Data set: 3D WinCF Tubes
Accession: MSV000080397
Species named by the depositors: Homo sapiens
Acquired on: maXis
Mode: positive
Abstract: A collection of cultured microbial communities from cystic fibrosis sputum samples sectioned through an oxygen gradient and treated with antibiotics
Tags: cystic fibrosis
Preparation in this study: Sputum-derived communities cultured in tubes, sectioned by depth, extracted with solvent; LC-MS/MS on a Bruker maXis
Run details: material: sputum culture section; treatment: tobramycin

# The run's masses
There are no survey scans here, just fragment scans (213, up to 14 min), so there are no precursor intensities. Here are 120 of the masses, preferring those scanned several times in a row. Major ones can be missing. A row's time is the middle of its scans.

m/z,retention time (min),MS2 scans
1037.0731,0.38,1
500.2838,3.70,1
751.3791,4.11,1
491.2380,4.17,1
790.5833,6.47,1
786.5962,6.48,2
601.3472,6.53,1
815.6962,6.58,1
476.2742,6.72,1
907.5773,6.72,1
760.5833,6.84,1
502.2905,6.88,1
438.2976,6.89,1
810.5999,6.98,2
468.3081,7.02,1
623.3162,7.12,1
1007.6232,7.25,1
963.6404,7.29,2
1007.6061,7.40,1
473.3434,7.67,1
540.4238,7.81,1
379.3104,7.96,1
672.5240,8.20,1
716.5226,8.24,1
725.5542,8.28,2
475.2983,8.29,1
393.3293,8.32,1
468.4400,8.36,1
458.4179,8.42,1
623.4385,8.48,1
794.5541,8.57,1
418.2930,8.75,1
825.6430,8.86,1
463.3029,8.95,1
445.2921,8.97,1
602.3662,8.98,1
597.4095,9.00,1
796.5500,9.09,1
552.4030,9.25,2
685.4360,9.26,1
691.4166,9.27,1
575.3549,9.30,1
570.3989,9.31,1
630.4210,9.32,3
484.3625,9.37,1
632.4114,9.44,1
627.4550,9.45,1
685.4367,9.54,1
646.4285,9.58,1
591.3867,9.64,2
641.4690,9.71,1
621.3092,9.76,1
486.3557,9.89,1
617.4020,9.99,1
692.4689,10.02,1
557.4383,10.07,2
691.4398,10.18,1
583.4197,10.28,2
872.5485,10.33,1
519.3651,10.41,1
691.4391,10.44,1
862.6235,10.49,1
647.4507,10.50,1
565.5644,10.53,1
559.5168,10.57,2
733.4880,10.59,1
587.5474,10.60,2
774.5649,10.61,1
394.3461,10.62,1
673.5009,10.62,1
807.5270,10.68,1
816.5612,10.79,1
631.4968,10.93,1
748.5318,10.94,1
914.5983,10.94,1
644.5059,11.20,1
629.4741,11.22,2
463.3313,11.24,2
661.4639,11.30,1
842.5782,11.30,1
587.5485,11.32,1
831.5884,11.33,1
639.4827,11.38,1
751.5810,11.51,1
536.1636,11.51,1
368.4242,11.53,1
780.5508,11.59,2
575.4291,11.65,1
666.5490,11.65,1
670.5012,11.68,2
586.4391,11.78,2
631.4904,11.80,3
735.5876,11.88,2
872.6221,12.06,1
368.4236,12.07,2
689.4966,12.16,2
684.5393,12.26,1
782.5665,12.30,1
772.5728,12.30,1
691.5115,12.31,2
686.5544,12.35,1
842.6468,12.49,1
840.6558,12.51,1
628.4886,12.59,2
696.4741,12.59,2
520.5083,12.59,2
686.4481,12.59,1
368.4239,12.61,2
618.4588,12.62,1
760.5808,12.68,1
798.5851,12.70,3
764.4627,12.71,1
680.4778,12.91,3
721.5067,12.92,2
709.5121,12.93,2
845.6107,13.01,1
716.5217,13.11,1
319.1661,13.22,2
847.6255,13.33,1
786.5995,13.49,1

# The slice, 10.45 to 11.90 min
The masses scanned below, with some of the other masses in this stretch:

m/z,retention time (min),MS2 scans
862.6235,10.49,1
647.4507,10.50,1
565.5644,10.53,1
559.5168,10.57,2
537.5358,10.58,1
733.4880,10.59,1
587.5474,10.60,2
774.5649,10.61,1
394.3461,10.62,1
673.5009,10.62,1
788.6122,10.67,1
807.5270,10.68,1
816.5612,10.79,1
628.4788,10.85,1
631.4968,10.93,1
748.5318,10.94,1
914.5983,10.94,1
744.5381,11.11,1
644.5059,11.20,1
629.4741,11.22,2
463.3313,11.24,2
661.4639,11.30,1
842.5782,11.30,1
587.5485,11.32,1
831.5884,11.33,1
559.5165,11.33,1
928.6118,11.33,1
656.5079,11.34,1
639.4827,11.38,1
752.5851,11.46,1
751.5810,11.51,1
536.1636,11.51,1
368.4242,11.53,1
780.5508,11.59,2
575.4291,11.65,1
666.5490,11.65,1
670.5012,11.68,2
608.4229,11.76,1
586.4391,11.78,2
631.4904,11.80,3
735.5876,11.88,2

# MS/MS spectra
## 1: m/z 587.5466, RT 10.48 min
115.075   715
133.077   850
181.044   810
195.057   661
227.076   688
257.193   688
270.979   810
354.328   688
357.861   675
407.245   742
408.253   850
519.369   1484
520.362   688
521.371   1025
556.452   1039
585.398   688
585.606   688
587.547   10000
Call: Tentative composition C36H72N2NaO2+. This ion alone may not settle the call.

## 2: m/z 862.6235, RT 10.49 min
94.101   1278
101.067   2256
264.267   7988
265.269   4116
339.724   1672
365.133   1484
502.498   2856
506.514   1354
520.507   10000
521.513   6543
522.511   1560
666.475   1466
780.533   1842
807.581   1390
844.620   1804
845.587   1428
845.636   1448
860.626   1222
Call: Probably Hex2Cer 34:1;O2, C46H87NO13, as [M+H]+.
Peak formulas, by exact mass:
  807.581 C43H83O13+ (C3H5N lost)
  666.475 C34H68NO11+
  520.507 C34H66NO2+
  502.498 C34H64NO+
  264.267 C18H34N+

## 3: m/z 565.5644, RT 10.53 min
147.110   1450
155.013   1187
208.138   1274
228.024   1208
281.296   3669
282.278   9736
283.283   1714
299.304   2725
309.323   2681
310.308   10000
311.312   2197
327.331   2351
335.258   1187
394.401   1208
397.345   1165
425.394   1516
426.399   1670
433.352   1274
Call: [M+H]+ of C36H72N2O2; a weak lead is N-[2-(hexadecanoylamino)ethyl]octadecanamide, CCCCCCCCCCCCCCCCCC(=O)NCCNC(=O)CCCCCCCCCCCCCCC or something close to it. This scan alone may not settle the call.
Peak formulas, by exact mass:
  394.401 C26H52NO+
  310.308 C20H40NO+
  309.323 C20H41N2+
  299.304 C18H39N2O+
  282.278 C18H36NO+
  281.296 C18H37N2+

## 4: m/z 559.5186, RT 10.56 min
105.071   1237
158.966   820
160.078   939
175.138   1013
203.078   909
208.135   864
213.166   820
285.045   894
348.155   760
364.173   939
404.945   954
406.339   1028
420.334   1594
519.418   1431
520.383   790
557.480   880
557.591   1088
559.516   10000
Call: Tentative composition C34H68N2NaO2+. This ion alone may not settle the call.

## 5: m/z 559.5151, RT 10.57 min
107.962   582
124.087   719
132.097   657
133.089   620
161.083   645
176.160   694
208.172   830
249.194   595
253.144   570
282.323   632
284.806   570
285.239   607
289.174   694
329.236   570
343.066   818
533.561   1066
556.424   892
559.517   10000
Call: Tentative composition C34H68N2NaO2+. This ion alone may not settle the call.

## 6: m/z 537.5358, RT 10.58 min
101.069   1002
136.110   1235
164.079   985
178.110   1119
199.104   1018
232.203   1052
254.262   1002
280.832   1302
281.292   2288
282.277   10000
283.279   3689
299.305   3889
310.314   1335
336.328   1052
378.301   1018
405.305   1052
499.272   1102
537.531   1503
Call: Tentative composition C34H69N2O2+. This scan alone may not settle the call.
Ranked candidates for C34H68N2O2 [M+H]+:
  N-[2-(hexadecanoylamino)ethyl]hexadecanamide, CCCCCCCCCCCCCCCC(=O)NCCNC(=O)CCCCCCCCCCCCCCC: 0.13
  none of these: 0.87
Peak formulas, by exact mass:
  537.531 C34H69N2O2+ precursor
  299.305 C18H39N2O+
  282.277 C18H36NO+
  281.292 C18H37N2+
  232.203 C16H26N+
  101.069 C4H9N2O+

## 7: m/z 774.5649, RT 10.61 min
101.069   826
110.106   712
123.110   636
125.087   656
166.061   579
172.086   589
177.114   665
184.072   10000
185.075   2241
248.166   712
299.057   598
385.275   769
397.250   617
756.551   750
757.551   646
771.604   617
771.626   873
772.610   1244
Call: C42H81NO9P+; most likely C42H80NO9P as [M+H]+. No structure assigned. Class: Glycerophospholipids.
Peak formulas, by exact mass:
  756.551 C42H79NO8P+ (H2O lost)
  248.166 C15H22NO2+
  166.061 C5H13NO3P+

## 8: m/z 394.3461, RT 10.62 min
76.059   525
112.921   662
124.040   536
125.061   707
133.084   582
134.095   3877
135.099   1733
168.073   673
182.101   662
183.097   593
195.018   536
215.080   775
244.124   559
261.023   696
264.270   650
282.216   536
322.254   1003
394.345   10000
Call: Composition C28H44N+; not identified further. This scan alone may not settle the call.

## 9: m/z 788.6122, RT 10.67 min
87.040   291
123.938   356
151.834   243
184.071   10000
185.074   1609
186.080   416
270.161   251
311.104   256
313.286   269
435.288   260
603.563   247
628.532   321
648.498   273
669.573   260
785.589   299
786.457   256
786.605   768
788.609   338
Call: C44H87NO8P+; most likely C44H86NO8P as [M+H]+. No structure assigned. Class: Glycerophospholipids. This scan alone may not settle the call.

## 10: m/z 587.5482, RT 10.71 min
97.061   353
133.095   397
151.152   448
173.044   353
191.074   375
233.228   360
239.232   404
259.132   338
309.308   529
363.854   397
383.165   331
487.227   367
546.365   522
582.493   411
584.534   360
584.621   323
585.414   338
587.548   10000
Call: Comes out with scan 3, and together they fit one molecule, C36H72N2O2, as [M+H]+ there and [M+Na]+ here. That would make the ion C36H72N2NaO2+.

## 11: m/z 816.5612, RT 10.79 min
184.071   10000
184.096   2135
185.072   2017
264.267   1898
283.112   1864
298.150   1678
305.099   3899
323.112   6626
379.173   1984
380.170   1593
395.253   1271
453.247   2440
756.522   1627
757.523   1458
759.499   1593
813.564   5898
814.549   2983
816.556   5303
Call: No confident match or formula.

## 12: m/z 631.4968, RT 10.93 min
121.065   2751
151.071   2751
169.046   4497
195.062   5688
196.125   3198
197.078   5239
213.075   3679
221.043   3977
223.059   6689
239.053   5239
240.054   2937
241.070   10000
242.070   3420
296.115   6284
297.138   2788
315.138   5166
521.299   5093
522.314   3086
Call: Tentative composition C35H68NO8+. What was isolated is the M+1 isotope of that ion.

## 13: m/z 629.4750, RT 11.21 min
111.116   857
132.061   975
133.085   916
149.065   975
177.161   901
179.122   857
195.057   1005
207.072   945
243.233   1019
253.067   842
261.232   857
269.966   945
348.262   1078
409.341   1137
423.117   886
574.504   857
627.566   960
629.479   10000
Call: Tentative composition C37H66NaO6+. This ion alone may not settle the call.

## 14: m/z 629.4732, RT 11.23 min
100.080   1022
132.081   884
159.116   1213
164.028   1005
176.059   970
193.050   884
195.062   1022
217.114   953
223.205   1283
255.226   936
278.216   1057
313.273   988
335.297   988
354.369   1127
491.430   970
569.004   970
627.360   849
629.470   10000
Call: Tentative composition C37H66NaO6+. This ion alone may not settle the call.

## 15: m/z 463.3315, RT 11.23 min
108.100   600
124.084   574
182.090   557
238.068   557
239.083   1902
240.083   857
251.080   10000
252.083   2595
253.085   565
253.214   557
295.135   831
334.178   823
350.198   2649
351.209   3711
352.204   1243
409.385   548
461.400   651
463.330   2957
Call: [M+H]+ of C30H42N2O2; a weak lead is 1,4-bis(octylamino)anthracene-9,10-dione, CCCCCCCCNc1ccc(NCCCCCCCC)c2c1C(=O)c1ccccc1C2=O or something close to it. Class: Anthracenes. This scan alone may not settle the call.
Ranked candidates for C30H42N2O2 [M+H]+:
  1,4-bis(octylamino)anthracene-9,10-dione, CCCCCCCCNc1ccc(NCCCCCCCC)c2c1C(=O)c1ccccc1C2=O: 0.23
  1,4-bis(2-ethylhexylamino)anthracene-9,10-dione, CCCCC(CC)CNc1ccc(NCC(CC)CCCC)c2c1C(=O)c1ccccc1C2=O: 0.23
  none of these: 0.54
Peak formulas, by exact mass:
  463.330 C30H43N2O2+ precursor
  334.178 C22H24NO2+
  253.214 C16H29O2+
  251.080 C15H11N2O2+

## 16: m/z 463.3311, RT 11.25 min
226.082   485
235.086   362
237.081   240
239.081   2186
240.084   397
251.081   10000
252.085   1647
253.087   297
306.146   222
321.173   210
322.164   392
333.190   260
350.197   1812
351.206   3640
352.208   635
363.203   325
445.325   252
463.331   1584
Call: [M+H]+ of C30H42N2O2; a weak lead is 1,4-bis(octylamino)anthracene-9,10-dione, CCCCCCCCNc1ccc(NCCCCCCCC)c2c1C(=O)c1ccccc1C2=O or something close to it. Class: Anthracenes.
Ranked candidates for C30H42N2O2 [M+H]+:
  1,4-bis(octylamino)anthracene-9,10-dione, CCCCCCCCNc1ccc(NCCCCCCCC)c2c1C(=O)c1ccccc1C2=O: 0.26
  1,4-bis(2-ethylhexylamino)anthracene-9,10-dione, CCCCC(CC)CNc1ccc(NCC(CC)CCCC)c2c1C(=O)c1ccccc1C2=O: 0.26
  none of these: 0.48
Peak formulas, by exact mass:
  463.331 C30H43N2O2+ precursor
  351.206 C22H27N2O2+
  251.081 C15H11N2O2+
  239.081 C14H11N2O2+

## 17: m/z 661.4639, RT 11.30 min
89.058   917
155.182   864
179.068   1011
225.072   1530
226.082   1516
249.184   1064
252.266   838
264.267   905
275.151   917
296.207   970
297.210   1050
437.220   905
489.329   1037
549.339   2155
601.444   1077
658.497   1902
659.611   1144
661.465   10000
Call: Tentative composition C37H66NaO8+. This ion alone may not settle the call.

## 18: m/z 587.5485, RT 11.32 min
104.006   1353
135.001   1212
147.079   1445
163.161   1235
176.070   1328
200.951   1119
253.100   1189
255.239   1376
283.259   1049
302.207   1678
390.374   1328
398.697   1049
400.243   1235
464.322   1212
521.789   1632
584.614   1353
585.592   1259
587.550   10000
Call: Tentative composition C36H72N2NaO2+. This ion alone may not settle the call.

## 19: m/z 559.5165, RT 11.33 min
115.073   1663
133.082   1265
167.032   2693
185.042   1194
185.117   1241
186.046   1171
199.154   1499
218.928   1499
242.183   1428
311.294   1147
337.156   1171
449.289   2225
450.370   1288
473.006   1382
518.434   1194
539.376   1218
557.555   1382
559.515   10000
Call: Tentative composition C34H68N2NaO2+. This ion alone may not settle the call.

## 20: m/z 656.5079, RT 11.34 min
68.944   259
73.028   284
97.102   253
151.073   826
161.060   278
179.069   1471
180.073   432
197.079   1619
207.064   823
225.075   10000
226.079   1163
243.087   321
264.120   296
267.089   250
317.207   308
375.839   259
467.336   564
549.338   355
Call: C37H70NO8+; most likely C37H66O8 as [M+NH4]+. No structure assigned. Class: Carboxylic acids and derivatives. This scan alone may not settle the call.
Peak formulas, by exact mass:
  467.336 C27H47O6+
  225.075 C11H13O5+
  207.064 C11H11O4+
  197.079 C10H13O4+
  179.069 C10H11O3+

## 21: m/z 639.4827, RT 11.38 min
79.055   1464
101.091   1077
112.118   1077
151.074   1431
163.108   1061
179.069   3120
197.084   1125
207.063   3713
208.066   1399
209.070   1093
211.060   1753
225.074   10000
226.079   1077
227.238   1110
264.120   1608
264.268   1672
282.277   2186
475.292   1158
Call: Appears at about the same time as scan 20, and the two masses fit one molecule, C37H66O8, as [M+NH4]+ there and [M+H]+ here. The ion is then C37H67O8+.
Peak formulas, by exact mass:
  227.238 C15H31O+
  225.074 C11H13O5+
  211.060 C10H11O5+
  207.063 C11H11O4+
  179.069 C10H11O3+
  151.074 C9H11O2+
  79.055 C6H7+

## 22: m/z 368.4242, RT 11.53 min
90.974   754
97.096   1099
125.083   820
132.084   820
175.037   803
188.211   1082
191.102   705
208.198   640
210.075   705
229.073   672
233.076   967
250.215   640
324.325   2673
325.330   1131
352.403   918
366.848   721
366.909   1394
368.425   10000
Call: Tentative composition C25H54N+. This scan alone may not settle the call.

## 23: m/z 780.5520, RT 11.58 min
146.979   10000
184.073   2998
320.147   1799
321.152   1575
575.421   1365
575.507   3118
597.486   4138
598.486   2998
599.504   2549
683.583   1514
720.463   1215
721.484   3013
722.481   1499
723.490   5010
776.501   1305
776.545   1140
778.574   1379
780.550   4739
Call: Tentative composition C42H80NNaO8P+. Class: Glycerophospholipids.
Peak formulas, by exact mass:
  780.550 C42H80NNaO8P+ precursor
  723.490 C39H73NaO8P+ (C3H7N lost)
  575.421 C33H61NaO4P+

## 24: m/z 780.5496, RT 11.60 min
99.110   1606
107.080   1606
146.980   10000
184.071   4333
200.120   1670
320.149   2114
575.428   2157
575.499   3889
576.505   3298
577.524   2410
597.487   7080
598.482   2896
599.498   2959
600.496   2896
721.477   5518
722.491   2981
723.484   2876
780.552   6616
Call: Composition C42H80NNaO8P+; not identified further.
Peak formulas, by exact mass:
  780.552 C42H80NNaO8P+ precursor
  721.477 C39H71NaO8P+ (C3H9N lost)
  320.149 C17H22NO5+

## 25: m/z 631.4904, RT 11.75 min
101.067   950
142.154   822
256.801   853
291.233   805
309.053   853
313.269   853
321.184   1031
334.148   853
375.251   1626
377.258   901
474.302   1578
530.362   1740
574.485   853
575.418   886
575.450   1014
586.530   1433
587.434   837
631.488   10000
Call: Tentative composition C39H67O6+. This scan alone may not settle the call.

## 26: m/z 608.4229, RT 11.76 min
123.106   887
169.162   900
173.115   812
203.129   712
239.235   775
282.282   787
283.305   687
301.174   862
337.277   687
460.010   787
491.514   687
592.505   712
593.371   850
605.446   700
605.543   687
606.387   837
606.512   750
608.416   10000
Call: Tentative composition C36H60NNaO3P+. This ion alone may not settle the call.

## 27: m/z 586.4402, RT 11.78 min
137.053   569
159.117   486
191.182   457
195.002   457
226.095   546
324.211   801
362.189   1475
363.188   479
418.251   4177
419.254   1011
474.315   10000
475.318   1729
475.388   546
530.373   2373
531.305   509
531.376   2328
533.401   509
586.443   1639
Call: C36H61NO3P+; most likely C36H60NO3P as [M+H]+. No structure assigned. Class: Benzene and substituted derivatives.
Ranked candidates for C36H60NO3P [M+H]+:
  CCCCN(CCCC)P(=O)(Oc1ccc(C(C)(C)C)cc1C(C)(C)C)Oc1ccc(C(C)(C)C)cc1C(C)(C)C (in silico): 0.11
  CC(C)(C)c1cc(C(C)(C)C)c(OP(N)(=O)Oc2c(C(C)(C)C)cc(C(C)(C)C)cc2C(C)(C)C)c(C(C)(C)C)c1 (in silico): 0.03
  none of these: 0.86
Peak formulas, by exact mass:
  586.443 C36H61NO3P+ precursor
  530.373 C32H53NO3P+ (C4H8 lost)
  474.315 C28H45NO3P+
  418.251 C24H37NO3P+
  362.189 C20H29NO3P+
  159.117 C12H15+

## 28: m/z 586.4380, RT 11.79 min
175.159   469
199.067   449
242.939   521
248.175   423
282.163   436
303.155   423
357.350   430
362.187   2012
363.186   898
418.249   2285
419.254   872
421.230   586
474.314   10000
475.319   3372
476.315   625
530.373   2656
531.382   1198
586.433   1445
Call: Tentative composition C38H56N3O2+. This scan alone may not settle the call.
Peak formulas, by exact mass:
  586.433 C38H56N3O2+ precursor
  530.373 C34H48N3O2+ (C4H8 lost)
  474.314 C30H40N3O2+
  418.249 C26H32N3O2+
  362.187 C22H24N3O2+
  357.350 C26H45+
  248.175 C14H22N3O+

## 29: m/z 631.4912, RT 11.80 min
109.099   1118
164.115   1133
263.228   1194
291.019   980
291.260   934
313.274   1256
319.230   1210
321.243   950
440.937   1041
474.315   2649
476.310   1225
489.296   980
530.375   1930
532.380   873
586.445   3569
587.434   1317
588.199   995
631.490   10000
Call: Tentative composition C39H67O6+. This scan alone may not settle the call. Some main peaks are unassigned, so the spectrum may be mixed.

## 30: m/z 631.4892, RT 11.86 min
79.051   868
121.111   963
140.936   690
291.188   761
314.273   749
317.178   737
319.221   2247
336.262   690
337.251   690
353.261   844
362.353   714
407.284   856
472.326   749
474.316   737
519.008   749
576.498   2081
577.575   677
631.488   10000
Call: Tentative composition C37H68NaO6+. This ion alone may not settle the call.

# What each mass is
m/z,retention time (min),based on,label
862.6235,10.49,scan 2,"likely Hex2Cer 34:1;O2, C46H87NO13 [M+H]+"
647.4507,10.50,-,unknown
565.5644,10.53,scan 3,"tentatively N-[2-(hexadecanoylamino)ethyl]octadecanamide or an isomer, C36H72N2O2 [M+H]+, usually a lab contaminant"
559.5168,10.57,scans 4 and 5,tentatively C34H68N2NaO2+
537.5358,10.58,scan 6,tentatively C34H69N2O2+
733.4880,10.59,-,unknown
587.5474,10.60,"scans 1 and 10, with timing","probably [M+Na]+ of the molecule that gives 565.5644 (tentatively N-[2-(hexadecanoylamino)ethyl]octadecanamide or an isomer), usually a lab contaminant"
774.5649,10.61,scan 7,probably C42H80NO9P [M+H]+
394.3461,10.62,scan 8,probably C28H44N+
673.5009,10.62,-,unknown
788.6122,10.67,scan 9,probably C44H86NO8P [M+H]+
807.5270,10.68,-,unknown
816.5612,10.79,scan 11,unknown
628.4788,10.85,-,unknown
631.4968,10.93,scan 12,perhaps an isotope peak of C35H68NO8+
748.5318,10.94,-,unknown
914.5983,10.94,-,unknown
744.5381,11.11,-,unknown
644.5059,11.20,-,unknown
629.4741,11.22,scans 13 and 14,tentatively C37H66NaO6+
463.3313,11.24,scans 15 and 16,"tentatively 1,4-bis(octylamino)anthracene-9,10-dione or an isomer, C30H42N2O2 [M+H]+, usually a lab contaminant"
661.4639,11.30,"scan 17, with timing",probably [M+Na]+ of the molecule that gives 656.5079 (C37H66O8)
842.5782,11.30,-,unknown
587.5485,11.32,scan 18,tentatively C36H72N2NaO2+
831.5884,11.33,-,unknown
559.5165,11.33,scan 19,tentatively C34H68N2NaO2+
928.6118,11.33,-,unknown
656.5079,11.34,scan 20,probably C37H66O8 [M+NH4]+
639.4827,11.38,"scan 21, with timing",probably [M+H]+ of the molecule that gives 656.5079 (C37H66O8)
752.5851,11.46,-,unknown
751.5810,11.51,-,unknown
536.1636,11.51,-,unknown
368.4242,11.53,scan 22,tentatively C25H54N+
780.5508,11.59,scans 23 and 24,tentatively C42H80NNaO8P+
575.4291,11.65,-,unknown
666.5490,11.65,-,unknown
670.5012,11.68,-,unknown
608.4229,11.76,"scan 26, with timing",probably [M+Na]+ of the molecule that gives 586.4391 (C36H60NO3P)
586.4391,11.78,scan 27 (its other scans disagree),probably C36H60NO3P [M+H]+
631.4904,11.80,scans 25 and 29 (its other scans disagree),tentatively C39H67O6+
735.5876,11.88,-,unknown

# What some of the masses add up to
- At 10.53 min, 2 masses probably come from one molecule, tentatively N-[2-(hexadecanoylamino)ethyl]octadecanamide or an isomer (C36H72N2O2), usually a lab contaminant: 565.5644 [M+H]+ and 587.5474 [M+Na]+.
- At 11.34 min, 3 masses probably come from one molecule, C37H66O8: 656.5079 [M+NH4]+, 639.4827 [M+H]+ and 661.4639 [M+Na]+.
- At 11.78 min, 2 masses probably come from one molecule, C36H60NO3P: 586.4391 [M+H]+ and 608.4229 [M+Na]+.